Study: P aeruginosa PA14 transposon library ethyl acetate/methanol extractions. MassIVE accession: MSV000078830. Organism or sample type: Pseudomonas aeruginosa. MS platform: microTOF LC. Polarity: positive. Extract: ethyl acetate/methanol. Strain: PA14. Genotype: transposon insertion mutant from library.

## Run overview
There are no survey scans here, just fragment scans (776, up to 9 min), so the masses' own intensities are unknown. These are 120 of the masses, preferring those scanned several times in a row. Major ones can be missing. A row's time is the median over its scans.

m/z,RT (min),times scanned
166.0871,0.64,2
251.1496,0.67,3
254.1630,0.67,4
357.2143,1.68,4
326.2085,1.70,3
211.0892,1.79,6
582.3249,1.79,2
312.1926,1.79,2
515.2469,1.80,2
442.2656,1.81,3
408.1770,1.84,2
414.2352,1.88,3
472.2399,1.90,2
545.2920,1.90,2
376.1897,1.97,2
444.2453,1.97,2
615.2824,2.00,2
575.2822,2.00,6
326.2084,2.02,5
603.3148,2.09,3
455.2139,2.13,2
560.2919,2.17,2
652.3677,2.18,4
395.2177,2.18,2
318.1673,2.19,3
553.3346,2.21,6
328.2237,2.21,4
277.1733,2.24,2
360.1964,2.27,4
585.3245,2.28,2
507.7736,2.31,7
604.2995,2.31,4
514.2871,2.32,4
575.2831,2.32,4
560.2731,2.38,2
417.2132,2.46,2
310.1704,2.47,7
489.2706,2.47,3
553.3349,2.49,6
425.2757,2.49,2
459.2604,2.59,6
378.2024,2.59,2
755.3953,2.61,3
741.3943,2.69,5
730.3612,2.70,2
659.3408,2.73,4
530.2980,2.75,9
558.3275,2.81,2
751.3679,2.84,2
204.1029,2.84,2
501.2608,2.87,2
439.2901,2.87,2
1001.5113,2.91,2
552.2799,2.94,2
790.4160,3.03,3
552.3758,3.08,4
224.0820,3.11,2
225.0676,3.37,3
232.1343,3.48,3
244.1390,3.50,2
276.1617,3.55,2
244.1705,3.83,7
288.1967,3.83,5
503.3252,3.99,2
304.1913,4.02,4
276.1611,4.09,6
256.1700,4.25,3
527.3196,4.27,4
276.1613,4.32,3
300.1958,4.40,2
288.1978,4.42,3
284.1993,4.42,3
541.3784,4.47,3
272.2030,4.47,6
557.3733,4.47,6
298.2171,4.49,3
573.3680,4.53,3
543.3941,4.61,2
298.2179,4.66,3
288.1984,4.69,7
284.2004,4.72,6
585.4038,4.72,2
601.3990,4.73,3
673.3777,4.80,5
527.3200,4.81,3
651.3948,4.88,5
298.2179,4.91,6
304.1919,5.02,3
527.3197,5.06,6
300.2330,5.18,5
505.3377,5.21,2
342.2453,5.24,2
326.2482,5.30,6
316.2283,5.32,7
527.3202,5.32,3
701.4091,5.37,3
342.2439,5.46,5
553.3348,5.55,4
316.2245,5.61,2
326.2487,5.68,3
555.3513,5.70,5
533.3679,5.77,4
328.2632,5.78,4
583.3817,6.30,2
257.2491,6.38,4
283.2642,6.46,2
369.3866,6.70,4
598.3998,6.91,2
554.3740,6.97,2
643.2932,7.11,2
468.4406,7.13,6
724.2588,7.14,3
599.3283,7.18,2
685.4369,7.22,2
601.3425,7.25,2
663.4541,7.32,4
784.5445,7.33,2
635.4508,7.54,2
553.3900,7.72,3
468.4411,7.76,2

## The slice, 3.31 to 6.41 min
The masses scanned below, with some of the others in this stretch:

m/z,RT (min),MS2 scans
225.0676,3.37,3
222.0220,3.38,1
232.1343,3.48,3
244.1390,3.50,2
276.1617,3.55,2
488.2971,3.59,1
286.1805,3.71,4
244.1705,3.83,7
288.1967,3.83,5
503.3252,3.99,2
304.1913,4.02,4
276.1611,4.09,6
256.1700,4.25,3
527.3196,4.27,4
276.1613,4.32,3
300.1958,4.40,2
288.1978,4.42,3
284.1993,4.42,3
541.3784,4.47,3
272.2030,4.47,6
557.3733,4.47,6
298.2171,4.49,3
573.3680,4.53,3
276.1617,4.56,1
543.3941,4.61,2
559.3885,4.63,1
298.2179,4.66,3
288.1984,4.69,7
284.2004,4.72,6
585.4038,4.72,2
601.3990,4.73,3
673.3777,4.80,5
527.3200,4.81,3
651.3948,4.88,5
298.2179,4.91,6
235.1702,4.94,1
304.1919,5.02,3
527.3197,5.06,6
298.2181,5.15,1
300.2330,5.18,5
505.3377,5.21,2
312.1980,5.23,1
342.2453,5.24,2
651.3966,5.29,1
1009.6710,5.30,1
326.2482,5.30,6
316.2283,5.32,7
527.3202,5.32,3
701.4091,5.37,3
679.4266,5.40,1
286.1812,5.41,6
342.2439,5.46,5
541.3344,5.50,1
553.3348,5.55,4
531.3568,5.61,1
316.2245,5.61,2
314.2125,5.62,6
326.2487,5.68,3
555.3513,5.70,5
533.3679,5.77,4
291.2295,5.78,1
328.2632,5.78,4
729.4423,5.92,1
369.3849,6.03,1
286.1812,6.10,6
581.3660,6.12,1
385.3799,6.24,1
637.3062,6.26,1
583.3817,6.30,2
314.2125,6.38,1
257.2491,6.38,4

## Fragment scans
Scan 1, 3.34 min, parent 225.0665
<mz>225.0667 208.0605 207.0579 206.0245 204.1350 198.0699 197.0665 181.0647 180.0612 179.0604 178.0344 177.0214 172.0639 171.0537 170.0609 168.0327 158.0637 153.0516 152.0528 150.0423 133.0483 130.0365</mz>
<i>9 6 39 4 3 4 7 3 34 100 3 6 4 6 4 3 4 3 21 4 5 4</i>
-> C13H8N2O2, seen as [M+H]+; assigned to phenazine-1-carboxylic acid, O=C(O)c1cccc2nc3ccccc3nc12. Confidence 0.98. Class: Diazanaphthalenes.
Chance of each structure for C13H8N2O2 [M+H]+: phenazine-1-carboxylic acid, O=C(O)c1cccc2nc3ccccc3nc12, p=0.98 | none of these, p=0.02
Peak assignments: 171.0537 = C10H7N2O+ loss of C3H2O | 179.0604 = C12H7N2+ loss of CH2O2 | 225.0667 = C13H9N2O2+ precursor

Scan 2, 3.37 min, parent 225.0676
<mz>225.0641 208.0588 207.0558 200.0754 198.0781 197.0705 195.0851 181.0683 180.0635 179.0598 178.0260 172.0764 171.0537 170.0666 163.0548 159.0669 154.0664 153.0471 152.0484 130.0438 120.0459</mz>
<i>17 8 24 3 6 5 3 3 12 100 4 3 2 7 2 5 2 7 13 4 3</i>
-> C13H8N2O2, seen as [M+H]+; assigned to phenazine-1-carboxylic acid, O=C(O)c1cccc2nc3ccccc3nc12. Confidence 0.95. Class: Diazanaphthalenes.
Chance of each structure for C13H8N2O2 [M+H]+: phenazine-1-carboxylic acid, O=C(O)c1cccc2nc3ccccc3nc12, p=0.95 | none of these, p=0.05
Peak assignments: 152.0484 = C11H6N+ loss of C2H3NO2 | 179.0598 = C12H7N2+ loss of CH2O2 | 197.0705 = C12H9N2O+ loss of CO | 207.0558 = C13H7N2O+ loss of H2O | 225.0641 = C13H9N2O2+ precursor

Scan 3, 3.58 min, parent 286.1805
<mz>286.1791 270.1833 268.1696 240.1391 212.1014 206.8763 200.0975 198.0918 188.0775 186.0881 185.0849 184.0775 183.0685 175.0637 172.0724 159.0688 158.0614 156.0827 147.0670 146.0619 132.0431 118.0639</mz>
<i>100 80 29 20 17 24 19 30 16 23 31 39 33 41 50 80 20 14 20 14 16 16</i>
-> Likely formula C18H23NO2 ([M+H]+, ion C18H24NO2+). Confidence 0.92.
Chance of each structure for C18H23NO2 [M+H]+: CCCCCC=CCc1c(C)c(O)c2ccccc2[n+]1[O-], p=0.32 | none of these, p=0.68
Peak assignments: 118.0639 = C8H8N+ | 132.0431 = C8H6NO+ | 146.0619 = C9H8NO+ | 158.0614 = C10H8NO+ | 184.0775 = C12H10NO+ | 198.0918 = C13H12NO+ loss of C5H12O | 240.1391 = C16H18NO+ loss of C2H6O | 268.1696 = C18H22NO+ loss of H2O | 286.1791 = C18H24NO2+ precursor

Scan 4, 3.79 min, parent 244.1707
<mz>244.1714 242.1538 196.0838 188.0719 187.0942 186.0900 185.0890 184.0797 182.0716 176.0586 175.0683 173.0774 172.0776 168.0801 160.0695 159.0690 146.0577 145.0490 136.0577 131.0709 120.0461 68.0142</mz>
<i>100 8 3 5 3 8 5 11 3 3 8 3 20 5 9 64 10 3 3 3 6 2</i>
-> C16H21NO, seen as [M+H]+; assigned to HHQ, CCCCCCCc1cc(=O)c2ccccc2[nH]1. Confidence 0.91. Class: Quinolines and derivatives.
Chance of each structure for C16H21NO [M+H]+: HHQ, CCCCCCCc1cc(=O)c2ccccc2[nH]1, p=0.91 | none of these, p=0.09
Peak assignments: 120.0461 = C7H6NO+ | 172.0776 = C11H10NO+ from *CCc1cc(=O)c2ccccc2[nH]1 | 186.0900 = C12H12NO+ from *CCCc1cc(=O)c2ccccc2[nH]1 | 244.1714 = C16H22NO+ precursor

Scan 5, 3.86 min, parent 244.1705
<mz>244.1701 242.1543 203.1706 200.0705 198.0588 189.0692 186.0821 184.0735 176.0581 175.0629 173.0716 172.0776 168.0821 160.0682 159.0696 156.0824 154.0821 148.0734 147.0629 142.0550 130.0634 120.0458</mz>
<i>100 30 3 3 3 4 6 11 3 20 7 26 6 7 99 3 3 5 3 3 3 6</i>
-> C16H21NO, seen as [M+H]+; assigned to HHQ, CCCCCCCc1cc(=O)c2ccccc2[nH]1. Confidence 0.91. Class: Quinolines and derivatives.
Chance of each structure for C16H21NO [M+H]+: HHQ, CCCCCCCc1cc(=O)c2ccccc2[nH]1, p=0.91 | none of these, p=0.09
Peak assignments: 120.0458 = C7H6NO+ | 172.0776 = C11H10NO+ from *CCc1cc(=O)c2ccccc2[nH]1 | 244.1701 = C16H22NO+ precursor

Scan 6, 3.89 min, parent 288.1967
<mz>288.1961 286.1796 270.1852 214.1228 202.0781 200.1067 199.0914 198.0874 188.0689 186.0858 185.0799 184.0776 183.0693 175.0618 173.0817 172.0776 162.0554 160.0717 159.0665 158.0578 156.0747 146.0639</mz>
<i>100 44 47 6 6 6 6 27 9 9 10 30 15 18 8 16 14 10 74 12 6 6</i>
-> Composition C18H26NO2+; not identified further. Confidence 0.99. Class: Quinolines and derivatives.
Peak assignments: 162.0554 = C9H8NO2+ | 172.0776 = C11H10NO+ | 188.0689 = C11H10NO2+ | 200.1067 = C13H14NO+ loss of C5H12O | 214.1228 = C14H16NO+ loss of C4H10O | 270.1852 = C18H24NO+ loss of H2O | 288.1961 = C18H26NO2+ precursor

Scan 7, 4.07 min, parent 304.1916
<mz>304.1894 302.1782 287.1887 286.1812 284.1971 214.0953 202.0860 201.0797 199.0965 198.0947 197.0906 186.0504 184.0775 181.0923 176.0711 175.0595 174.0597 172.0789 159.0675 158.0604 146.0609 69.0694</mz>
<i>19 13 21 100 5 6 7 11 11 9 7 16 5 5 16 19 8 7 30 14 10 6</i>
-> Composition C18H26NO3+; not identified further. Confidence 0.98.
Peak assignments: 69.0694 = C5H9+ | 146.0609 = C9H8NO+ | 158.0604 = C10H8NO+ | 176.0711 = C10H10NO2+ | 202.0860 = C12H12NO2+ | 286.1812 = C18H24NO2+ loss of H2O | 304.1894 = C18H26NO3+ precursor

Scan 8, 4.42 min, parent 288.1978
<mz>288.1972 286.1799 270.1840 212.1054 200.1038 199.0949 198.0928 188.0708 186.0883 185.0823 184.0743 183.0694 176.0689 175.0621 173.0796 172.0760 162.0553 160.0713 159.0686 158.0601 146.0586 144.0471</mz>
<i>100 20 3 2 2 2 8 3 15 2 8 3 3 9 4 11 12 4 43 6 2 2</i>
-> Composition C18H26NO2+; not identified further. Confidence 1.00. Class: Quinolines and derivatives.
Peak assignments: 158.0601 = C10H8NO+ | 162.0553 = C9H8NO2+ | 172.0760 = C11H10NO+ | 176.0689 = C10H10NO2+ | 188.0708 = C11H10NO2+ | 270.1840 = C18H24NO+ loss of H2O | 288.1972 = C18H26NO2+ precursor

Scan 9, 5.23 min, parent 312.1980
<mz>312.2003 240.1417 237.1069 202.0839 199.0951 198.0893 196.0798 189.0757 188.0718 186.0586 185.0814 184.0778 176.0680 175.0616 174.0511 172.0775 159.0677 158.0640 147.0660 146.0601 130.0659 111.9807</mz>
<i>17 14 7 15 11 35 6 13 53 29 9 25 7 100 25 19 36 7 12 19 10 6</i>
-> Tentative composition C20H26NO2+. This scan alone may not settle the call. Confidence 0.76.
Peak assignments: 130.0659 = C9H8N+ | 146.0601 = C9H8NO+ | 172.0775 = C11H10NO+ | 184.0778 = C12H10NO+ | 188.0718 = C11H10NO2+ | 198.0893 = C13H12NO+ | 202.0839 = C12H12NO2+

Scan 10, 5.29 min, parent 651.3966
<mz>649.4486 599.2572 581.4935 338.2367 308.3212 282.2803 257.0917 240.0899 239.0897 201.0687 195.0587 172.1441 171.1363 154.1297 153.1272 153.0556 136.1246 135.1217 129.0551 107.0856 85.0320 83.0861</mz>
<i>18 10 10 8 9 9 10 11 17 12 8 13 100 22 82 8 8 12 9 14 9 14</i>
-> Tentative composition C32H59O13+. Confidence 0.65.
Chance of each structure for C32H58O13 [M+H]+: Rha-Rha-C10-C10, CCCCCCCC(CC(=O)O)OC(=O)CC(CCCCCCC)OC1OC(C)C(O)C(O)C1OC1OC(C)C(O)C(O)C1O, p=0.38 | CCCCCCCC(CC(=O)O)OC(=O)CC(CCCCCCC)OC1OC(C)C(O)C(OC2OC(C)C(O)C(O)C2O)C1O, p=0.14 | none of these, p=0.48
Peak assignments: 83.0861 = C6H11+ | 107.0856 = C8H11+ | 129.0551 = C6H9O3+ | 153.0556 = C8H9O3+ | 153.1272 = C10H17O+ | 171.1363 = C10H19O2+ | 201.0687 = C16H9+ | 239.0897 = C12H15O5+

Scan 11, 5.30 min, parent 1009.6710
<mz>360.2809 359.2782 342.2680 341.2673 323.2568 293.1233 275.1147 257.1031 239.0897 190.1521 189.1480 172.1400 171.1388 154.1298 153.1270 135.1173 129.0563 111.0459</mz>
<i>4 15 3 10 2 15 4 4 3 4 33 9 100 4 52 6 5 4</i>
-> Tentatively Rha-C10-C10, CCCCCCCC(CC(=O)O)OC(=O)CC(CCCCCCC)OC1OC(C)C(O)C(O)C1O or a related isomer (C26H48O9, [2M+H]+). Confidence 0.61. Class: Fatty Acyls. This ion alone may not settle the call.
Peak assignments: 129.0563 = C6H9O3+ | 135.1173 = C10H15+ | 153.1270 = C10H17O+ | 171.1388 = C10H19O2+ | 189.1480 = C10H21O3+ | 275.1147 = C12H19O7+ | 293.1233 = C12H21O8+ | 341.2673 = C20H37O4+ | 359.2782 = C20H39O5+

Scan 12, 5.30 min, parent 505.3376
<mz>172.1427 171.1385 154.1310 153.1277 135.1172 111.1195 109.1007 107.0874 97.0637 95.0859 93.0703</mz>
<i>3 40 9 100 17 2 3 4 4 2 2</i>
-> [M+H]+ of C26H48O9; probably Rha-C10-C10, CCCCCCCC(CC(=O)O)OC(=O)CC(CCCCCCC)OC1OC(C)C(O)C(O)C1O or a near isomer. Confidence 0.79.
Peak assignments: 97.0637 = C6H9O+ | 135.1172 = C10H15+ | 153.1277 = C10H17O+ | 171.1385 = C10H19O2+

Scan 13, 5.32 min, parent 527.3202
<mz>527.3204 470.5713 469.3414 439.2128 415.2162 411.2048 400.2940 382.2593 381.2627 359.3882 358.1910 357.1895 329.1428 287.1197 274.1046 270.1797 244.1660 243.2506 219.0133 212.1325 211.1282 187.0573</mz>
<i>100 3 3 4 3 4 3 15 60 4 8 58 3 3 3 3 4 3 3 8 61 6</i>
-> [M+Na]+ of C26H48O9; probably Rha-C10-C10, CCCCCCCC(CC(=O)O)OC(=O)CC(CCCCCCC)OC1OC(C)C(O)C(O)C1O or a near isomer. Confidence 0.78. Class: Fatty Acyls.
Peak assignments: 187.0573 = C6H12NaO5+ | 211.1282 = C10H20NaO3+ | 527.3204 = C26H48NaO9+ precursor

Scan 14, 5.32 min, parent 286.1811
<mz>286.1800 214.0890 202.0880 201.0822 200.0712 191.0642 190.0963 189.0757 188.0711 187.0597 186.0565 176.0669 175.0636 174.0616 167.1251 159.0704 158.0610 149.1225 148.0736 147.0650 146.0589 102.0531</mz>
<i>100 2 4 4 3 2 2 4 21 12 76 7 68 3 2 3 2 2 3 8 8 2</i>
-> Reads as calcium adduct ion (CaC15H29NNa+). Confidence 0.79.

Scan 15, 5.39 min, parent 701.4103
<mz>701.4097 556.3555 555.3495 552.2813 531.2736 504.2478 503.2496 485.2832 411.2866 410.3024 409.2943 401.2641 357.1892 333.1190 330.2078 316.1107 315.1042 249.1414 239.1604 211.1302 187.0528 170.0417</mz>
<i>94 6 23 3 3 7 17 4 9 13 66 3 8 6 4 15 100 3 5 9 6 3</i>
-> Tentatively CCCCCCCCCC(CC(=O)O)OC(=O)CC(CCCCCCC)OC1OC(C)C(O)C(O)C1OC1OC(C)C(O)C(O)C1O or a related isomer (C34H62O13, [M+Na]+). Confidence 0.52. Class: Fatty Acyls.
Chance of each structure for C34H62O13 [M+Na]+: CCCCCCCCCC(CC(=O)O)OC(=O)CC(CCCCCCC)OC1OC(C)C(O)C(O)C1OC1OC(C)C(O)C(O)C1O, p=0.38 | none of these, p=0.62
Peak assignments: 211.1302 = C10H20NaO3+ | 239.1604 = C12H24NaO3+ | 555.3495 = C28H52NaO9+ | 701.4097 = C34H62NaO13+ precursor

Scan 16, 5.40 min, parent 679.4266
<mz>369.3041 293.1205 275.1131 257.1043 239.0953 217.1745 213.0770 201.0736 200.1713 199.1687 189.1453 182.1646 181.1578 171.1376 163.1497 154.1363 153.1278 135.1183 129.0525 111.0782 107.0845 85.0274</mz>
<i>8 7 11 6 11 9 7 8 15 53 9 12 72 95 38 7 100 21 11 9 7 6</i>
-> Elutes with scan 15, and the two masses fit one molecule, C34H62O13, as [M+Na]+ there and [M+H]+ here. From this scan alone: Tentatively CCCCCCCCCC(CC(=O)OC(CCCCCCC)CC(=O)O)OC1OC(C)C(O)C(O)C1OC1OC(C)C(O)C(O)C1O or a related isomer (C34H62O13, [M+H]+). Confidence 0.52.
Chance of each structure for C34H62O13 [M+H]+: CCCCCCCCCC(CC(=O)OC(CCCCCCC)CC(=O)O)OC1OC(C)C(O)C(O)C1OC1OC(C)C(O)C(O)C1O, p=0.18 | CCCCCCCCCC(CC(=O)O)OC(=O)CC(CCCCCCC)OC1OC(C)C(O)C(O)C1OC1OC(C)C(O)C(O)C1O, p=0.14 | none of these, p=0.68
Peak assignments: 85.0274 = C4H5O2+ | 107.0845 = C8H11+ | 135.1183 = C10H15+ | 153.1278 = C10H17O+ | 163.1497 = C12H19+ | 171.1376 = C10H19O2+ | 181.1578 = C12H21O+ | 199.1687 = C12H23O2+ | 201.0736 = C9H13O5+ | 213.0770 = C10H13O5+ | 257.1043 = C12H17O6+ | 275.1131 = C12H19O7+ | 369.3041 = C22H41O4+

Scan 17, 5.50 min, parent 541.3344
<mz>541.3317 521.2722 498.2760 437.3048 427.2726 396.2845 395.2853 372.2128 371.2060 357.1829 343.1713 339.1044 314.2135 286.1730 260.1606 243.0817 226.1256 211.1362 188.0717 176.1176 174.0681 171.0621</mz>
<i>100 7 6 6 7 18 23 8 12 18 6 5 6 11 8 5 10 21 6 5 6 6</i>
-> Composition C27H50NaO9+; not identified further. This scan alone may not settle the call.

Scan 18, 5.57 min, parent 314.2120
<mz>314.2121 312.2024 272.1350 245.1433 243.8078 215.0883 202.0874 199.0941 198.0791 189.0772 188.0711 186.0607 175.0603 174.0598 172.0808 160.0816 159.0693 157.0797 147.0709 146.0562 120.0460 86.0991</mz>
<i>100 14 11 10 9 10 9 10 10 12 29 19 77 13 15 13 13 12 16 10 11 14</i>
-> Likely formula C20H27NO2 ([M+H]+, ion C20H28NO2+). Some main peaks are unassigned, so the spectrum may be mixed.

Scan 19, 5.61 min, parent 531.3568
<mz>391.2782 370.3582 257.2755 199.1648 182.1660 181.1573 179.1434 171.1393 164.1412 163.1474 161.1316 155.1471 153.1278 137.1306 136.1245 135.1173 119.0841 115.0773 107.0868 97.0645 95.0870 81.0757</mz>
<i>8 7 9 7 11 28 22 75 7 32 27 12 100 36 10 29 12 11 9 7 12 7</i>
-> Likely formula C28H50O9 ([M+H]+, ion C28H51O9+). This scan alone may not settle the call. Confidence 0.73.
Chance of each structure for C28H50O9 [M+H]+: CCCCC=CCCCC(CC(=O)OC(CCCCCCC)CC(=O)O)OC1OC(C)C(O)C(O)C1O, p=0.33 | CCCCCCCC=CC(CC(=O)O)OC(=O)CC(CCCCCCC)OC1OC(C)C(O)C(O)C1O (in silico), p=0.03 | none of these, p=0.64
Peak assignments: 95.0870 = C7H11+ | 97.0645 = C6H9O+ | 107.0868 = C8H11+ | 119.0841 = C9H11+ | 135.1173 = C10H15+ | 137.1306 = C10H17+ | 153.1278 = C10H17O+ | 161.1316 = C12H17+ | 163.1474 = C12H19+ | 171.1393 = C10H19O2+ | 179.1434 = C12H19O+ | 181.1573 = C12H21O+

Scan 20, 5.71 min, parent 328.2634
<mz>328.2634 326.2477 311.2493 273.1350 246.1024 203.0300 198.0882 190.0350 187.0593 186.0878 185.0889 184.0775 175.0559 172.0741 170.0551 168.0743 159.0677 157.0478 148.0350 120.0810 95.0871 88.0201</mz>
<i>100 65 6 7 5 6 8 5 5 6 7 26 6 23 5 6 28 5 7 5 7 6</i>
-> Tentative composition C22H34NO+. This scan alone may not settle the call.

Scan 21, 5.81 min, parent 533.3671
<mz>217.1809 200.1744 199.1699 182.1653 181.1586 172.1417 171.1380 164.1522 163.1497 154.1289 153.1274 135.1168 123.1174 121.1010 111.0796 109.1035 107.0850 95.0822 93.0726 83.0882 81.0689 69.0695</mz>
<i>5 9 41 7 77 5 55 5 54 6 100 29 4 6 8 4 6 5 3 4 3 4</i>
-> Tentatively CCCCCCCCCC(CC(=O)OC(CCCCCCC)CC(=O)O)OC1OC(C)C(O)C(O)C1O or a related isomer (C28H52O9, [M+H]+). Confidence 0.52. Class: Fatty Acyls.
Chance of each structure for C28H52O9 [M+H]+: CCCCCCCCCC(CC(=O)OC(CCCCCCC)CC(=O)O)OC1OC(C)C(O)C(O)C1O, p=0.26 | CCCCCCCCCC(CC(=O)O)OC(=O)CC(CCCCCCC)OC1OC(C)C(O)C(O)C1O, p=0.18 | none of these, p=0.56
Peak assignments: 69.0695 = C5H9+ | 107.0850 = C8H11+ | 111.0796 = C7H11O+ | 121.1010 = C9H13+ | 135.1168 = C10H15+ | 153.1274 = C10H17O+ | 163.1497 = C12H19+ | 171.1380 = C10H19O2+ | 181.1586 = C12H21O+ | 199.1699 = C12H23O2+ | 217.1809 = C12H25O3+

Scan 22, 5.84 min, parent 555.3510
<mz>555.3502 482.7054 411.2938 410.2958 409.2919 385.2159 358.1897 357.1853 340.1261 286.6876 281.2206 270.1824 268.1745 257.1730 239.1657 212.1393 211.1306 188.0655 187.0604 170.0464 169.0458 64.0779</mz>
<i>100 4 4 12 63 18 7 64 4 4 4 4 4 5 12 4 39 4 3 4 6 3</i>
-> Comes out with scan 21, and together they fit one molecule, C28H52O9, as [M+H]+ there and [M+Na]+ here. Without that clue: Tentatively CCCCCCCCCC(CC(=O)O)OC(=O)CC(CCCCCCC)OC1OC(C)C(O)C(O)C1O or a related isomer (C28H52O9, [M+Na]+). Confidence 0.52. Class: Fatty Acyls.
Chance of each structure for C28H52O9 [M+Na]+: CCCCCCCCCC(CC(=O)O)OC(=O)CC(CCCCCCC)OC1OC(C)C(O)C(O)C1O, p=0.40 | CCCCCCCCCC(CC(=O)OC(CCCCCCC)CC(=O)O)OC1OC(C)C(O)C(O)C1O, p=0.15 | none of these, p=0.45
Peak assignments: 169.0458 = C6H10NaO4+ | 187.0604 = C8H11O5+ | 239.1657 = C14H23O3+ | 357.1853 = C16H30NaO7+ | 385.2159 = C18H34NaO7+ | 409.2919 = C22H42NaO5+ | 555.3502 = C28H52NaO9+ precursor

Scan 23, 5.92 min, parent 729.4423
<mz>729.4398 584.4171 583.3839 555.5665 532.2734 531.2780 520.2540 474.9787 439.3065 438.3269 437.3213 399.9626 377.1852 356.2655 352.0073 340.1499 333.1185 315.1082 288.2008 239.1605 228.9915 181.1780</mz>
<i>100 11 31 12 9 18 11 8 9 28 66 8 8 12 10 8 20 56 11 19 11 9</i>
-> Likely formula C36H66O13 ([M+Na]+, ion C36H66NaO13+). This scan alone may not settle the call. Confidence 0.80.
Chance of each structure for C36H66O13 [M+Na]+: CCCCCCCCCC(CC(=O)O)OC(=O)CC(CCCCCCCCC)OC1OC(C)C(O)C(O)C1OC1OC(C)C(O)C(O)C1O, p=0.35 | none of these, p=0.65
Peak assignments: 239.1605 = C12H24NaO3+ | 729.4398 = C36H66NaO13+ precursor

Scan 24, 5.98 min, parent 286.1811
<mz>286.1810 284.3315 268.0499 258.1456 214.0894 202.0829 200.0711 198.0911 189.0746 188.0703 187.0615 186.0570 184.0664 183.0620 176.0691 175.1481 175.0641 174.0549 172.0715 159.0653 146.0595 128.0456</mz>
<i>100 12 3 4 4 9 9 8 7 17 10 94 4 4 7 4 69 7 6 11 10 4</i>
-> Likely formula C18H23NO2 ([M+H]+, ion C18H24NO2+). Confidence 0.79.
Chance of each structure for C18H23NO2 [M+H]+: 1-hydroxy-2-(non-1-en-1-yl)quinolin-4-one, CCCCCCCC=Cc1cc(=O)c2ccccc2n1O, p=0.21 | 1-hydroxy-2-[(E)-non-2-enyl]quinolin-4-one, CCCCCCC=CCc1cc(=O)c2ccccc2n1O, p=0.03 | none of these, p=0.76
Peak assignments: 146.0595 = C9H8NO+ | 174.0549 = C10H8NO2+ | 175.1481 = C13H19+ | 186.0570 = C11H8NO2+ | 188.0703 = C11H10NO2+ loss of C7H14 | 198.0911 = C13H12NO+ loss of C5H12O | 200.0711 = C12H10NO2+ loss of C6H14 | 286.1810 = C18H24NO2+ precursor

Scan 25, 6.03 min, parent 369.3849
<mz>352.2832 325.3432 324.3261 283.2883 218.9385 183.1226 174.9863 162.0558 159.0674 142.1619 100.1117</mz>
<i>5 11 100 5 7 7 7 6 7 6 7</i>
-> Likely formula C23H48N2O ([M+H]+, ion C23H49N2O+). Confidence 0.74.
Chance of each structure for C23H48N2O [M+H]+: Stearamidopropyl dimethylamine, CCCCCCCCCCCCCCCCCC(=O)NCCCN(C)C, p=0.49 | N-[3-(dimethylamino)propyl]-16-methylheptadecanamide, CC(C)CCCCCCCCCCCCCCC(=O)NCCCN(C)C, p=0.07 | none of these, p=0.44
Peak assignments: 100.1117 = C6H14N+ | 324.3261 = C21H42NO+ loss of C2H7N | 325.3432 = C22H45O+ loss of CH4N2

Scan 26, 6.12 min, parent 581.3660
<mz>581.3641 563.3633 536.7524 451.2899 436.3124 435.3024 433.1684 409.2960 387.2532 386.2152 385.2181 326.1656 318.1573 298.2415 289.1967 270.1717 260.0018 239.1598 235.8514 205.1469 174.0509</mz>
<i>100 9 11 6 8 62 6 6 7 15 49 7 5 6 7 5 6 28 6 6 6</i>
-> Composition C30H54NaO9+; not identified further. This scan alone may not settle the call.

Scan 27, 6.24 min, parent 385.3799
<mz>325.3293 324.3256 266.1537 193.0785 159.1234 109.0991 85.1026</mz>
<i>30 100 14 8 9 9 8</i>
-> Tentative composition C23H49N2O2+. This scan alone may not settle the call. Confidence 0.74.
Chance of each structure for C23H48N2O2 [M+H]+: N,N-dimethyl-3-(octadecanoylamino)propan-1-amine oxide, CCCCCCCCCCCCCCCCCC(=O)NCCC[N+](C)(C)[O-], p=0.31 | none of these, p=0.69
Peak assignments: 85.1026 = C6H13+ | 324.3256 = C21H42NO+ loss of C2H7NO

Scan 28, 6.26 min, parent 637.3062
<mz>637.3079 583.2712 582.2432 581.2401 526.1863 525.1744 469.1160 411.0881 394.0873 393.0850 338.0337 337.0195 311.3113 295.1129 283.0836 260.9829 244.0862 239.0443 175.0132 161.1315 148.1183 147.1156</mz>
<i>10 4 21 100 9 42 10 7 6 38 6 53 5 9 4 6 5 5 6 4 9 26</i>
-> Tentative composition C33H51O8P2+. Confidence 0.58.
Chance of each structure for C33H50O8P2 [M+H]+: CC(C)(C)c1ccc(OP2(=O)OCC3(CO2)COP(=O)(Oc2ccc(C(C)(C)C)cc2C(C)(C)C)OC3)c(C(C)(C)C)c1, p=0.47 | none of these, p=0.53
Peak assignments: 147.1156 = C11H15+ | 161.1315 = C12H17+ | 295.1129 = C22H15O+ | 393.0850 = C15H23O8P2+ | 469.1160 = C21H27O8P2+ | 525.1744 = C25H35O8P2+ | 581.2401 = C29H43O8P2+ loss of C4H8 | 583.2712 = C33H45O5P2+ loss of 3 H2O | 637.3079 = C33H51O8P2+ precursor

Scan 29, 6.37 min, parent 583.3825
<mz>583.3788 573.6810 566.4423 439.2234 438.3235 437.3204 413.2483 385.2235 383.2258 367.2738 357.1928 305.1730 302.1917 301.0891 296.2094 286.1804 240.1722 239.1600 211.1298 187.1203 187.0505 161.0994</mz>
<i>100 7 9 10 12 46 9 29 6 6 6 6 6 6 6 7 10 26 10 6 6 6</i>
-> Likely formula C30H56O9 ([M+Na]+, ion C30H56NaO9+). This scan alone may not settle the call. Confidence 0.90.
Chance of each structure for C30H56O9 [M+Na]+: CCCCCCCCCC(CC(=O)O)OC(=O)CC(CCCCCCCCC)OC1OC(C)C(O)C(O)C1O, p=0.45 | none of these, p=0.55
Peak assignments: 211.1298 = C10H20NaO3+ | 239.1600 = C12H24NaO3+ | 357.1928 = C18H29O7+ | 383.2258 = C17H35O9+ | 413.2483 = C20H38NaO7+ | 437.3204 = C24H46NaO5+ | 583.3788 = C30H56NaO9+ precursor

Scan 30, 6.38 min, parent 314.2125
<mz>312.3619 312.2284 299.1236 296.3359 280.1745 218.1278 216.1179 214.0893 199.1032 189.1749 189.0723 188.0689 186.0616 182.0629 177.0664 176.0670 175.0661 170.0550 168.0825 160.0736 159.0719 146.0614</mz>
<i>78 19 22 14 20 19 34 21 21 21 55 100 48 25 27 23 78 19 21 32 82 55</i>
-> Tentative composition C20H28NO2+.

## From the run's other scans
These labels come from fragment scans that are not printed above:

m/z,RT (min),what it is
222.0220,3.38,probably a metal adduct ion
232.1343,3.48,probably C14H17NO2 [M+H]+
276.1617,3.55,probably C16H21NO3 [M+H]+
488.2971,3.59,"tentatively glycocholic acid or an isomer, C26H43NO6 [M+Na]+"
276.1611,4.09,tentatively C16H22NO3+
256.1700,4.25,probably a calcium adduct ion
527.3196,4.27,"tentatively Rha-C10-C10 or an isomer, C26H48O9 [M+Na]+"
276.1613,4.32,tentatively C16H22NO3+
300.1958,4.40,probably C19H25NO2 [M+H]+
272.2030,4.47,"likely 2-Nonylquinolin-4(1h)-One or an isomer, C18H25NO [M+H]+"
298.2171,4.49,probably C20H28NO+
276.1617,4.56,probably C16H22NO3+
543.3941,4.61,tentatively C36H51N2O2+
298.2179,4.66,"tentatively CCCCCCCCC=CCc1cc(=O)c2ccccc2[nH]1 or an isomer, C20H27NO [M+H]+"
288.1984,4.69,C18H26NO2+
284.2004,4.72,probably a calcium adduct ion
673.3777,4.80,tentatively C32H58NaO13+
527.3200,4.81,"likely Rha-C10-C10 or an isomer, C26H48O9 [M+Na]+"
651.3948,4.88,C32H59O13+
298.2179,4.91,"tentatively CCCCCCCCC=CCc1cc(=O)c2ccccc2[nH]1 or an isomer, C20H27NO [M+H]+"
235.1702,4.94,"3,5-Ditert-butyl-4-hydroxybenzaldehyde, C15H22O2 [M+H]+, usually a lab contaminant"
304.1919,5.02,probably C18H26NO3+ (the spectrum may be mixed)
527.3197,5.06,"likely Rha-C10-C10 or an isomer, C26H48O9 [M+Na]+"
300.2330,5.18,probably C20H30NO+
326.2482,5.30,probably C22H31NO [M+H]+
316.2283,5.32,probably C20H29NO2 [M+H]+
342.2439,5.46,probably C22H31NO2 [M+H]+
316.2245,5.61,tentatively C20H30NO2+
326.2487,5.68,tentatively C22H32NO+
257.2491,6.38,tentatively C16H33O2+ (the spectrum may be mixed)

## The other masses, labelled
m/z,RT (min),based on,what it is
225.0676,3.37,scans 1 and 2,"phenazine-1-carboxylic acid, C13H8N2O2 [M+H]+"
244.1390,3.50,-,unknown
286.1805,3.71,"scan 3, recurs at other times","probably C18H23NO2 [M+H]+ (perhaps background, or a peak's tail)"
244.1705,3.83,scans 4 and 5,"HHQ, C16H21NO [M+H]+"
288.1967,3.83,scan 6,C18H26NO2+
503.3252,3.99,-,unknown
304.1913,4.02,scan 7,C18H26NO3+
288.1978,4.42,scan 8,C18H26NO2+
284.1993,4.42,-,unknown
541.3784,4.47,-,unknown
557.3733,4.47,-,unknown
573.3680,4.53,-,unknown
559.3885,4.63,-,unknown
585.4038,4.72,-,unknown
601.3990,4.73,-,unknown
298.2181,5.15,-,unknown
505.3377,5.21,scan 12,"likely Rha-C10-C10 or an isomer, C26H48O9 [M+H]+"
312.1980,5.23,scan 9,tentatively C20H26NO2+
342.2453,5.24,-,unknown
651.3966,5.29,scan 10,tentatively C32H59O13+
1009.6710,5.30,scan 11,"tentatively Rha-C10-C10 or an isomer, C26H48O9 [2M+H]+"
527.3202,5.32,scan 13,"likely Rha-C10-C10 or an isomer, C26H48O9 [M+Na]+"
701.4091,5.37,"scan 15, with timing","tentatively CCCCCCCCCC(CC(=O)O)OC(=O)CC(CCCCCCC)OC1OC(C)C(O)C(O)C1OC1OC(C)C(O)C(O)C1O or an isomer, C34H62O13 [M+Na]+, though it may just be [M+Na]+ of the molecule that gives 679.4266 (C34H62O13)"
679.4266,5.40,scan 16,"tentatively CCCCCCCCCC(CC(=O)OC(CCCCCCC)CC(=O)O)OC1OC(C)C(O)C(O)C1OC1OC(C)C(O)C(O)C1O or an isomer, C34H62O13 [M+H]+"
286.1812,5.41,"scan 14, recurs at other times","probably a calcium adduct ion (perhaps background, or a peak's tail)"
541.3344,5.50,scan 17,probably C27H50NaO9+
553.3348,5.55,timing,probably [M+Na]+ of the molecule that gives 531.3568 (C28H50O9)
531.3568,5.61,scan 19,probably C28H50O9 [M+H]+
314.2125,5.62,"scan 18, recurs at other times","probably C20H27NO2 [M+H]+ (the spectrum may be mixed) (perhaps background, or a peak's tail)"
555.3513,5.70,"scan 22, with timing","tentatively CCCCCCCCCC(CC(=O)O)OC(=O)CC(CCCCCCC)OC1OC(C)C(O)C(O)C1O or an isomer, C28H52O9 [M+Na]+, though it may just be [M+Na]+ of the molecule that gives 533.3679 (C28H52O9)"
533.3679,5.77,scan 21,"tentatively CCCCCCCCCC(CC(=O)OC(CCCCCCC)CC(=O)O)OC1OC(C)C(O)C(O)C1O or an isomer, C28H52O9 [M+H]+"
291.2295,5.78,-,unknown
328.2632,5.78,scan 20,tentatively C22H34NO+
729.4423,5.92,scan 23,probably C36H66O13 [M+Na]+
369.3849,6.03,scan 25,probably C23H48N2O [M+H]+
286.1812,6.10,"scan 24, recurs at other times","probably C18H23NO2 [M+H]+ (perhaps background, or a peak's tail)"
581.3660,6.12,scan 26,probably C30H54NaO9+
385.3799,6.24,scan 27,tentatively C23H49N2O2+
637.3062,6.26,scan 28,tentatively C33H51O8P2+
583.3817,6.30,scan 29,probably C30H56O9 [M+Na]+
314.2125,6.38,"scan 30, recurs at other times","tentatively C20H28NO2+ (perhaps background, or a peak's tail)"

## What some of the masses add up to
- At 5.61 min, 2 masses probably come from one molecule, C28H50O9: 531.3568 [M+H]+ and 553.3348 [M+Na]+.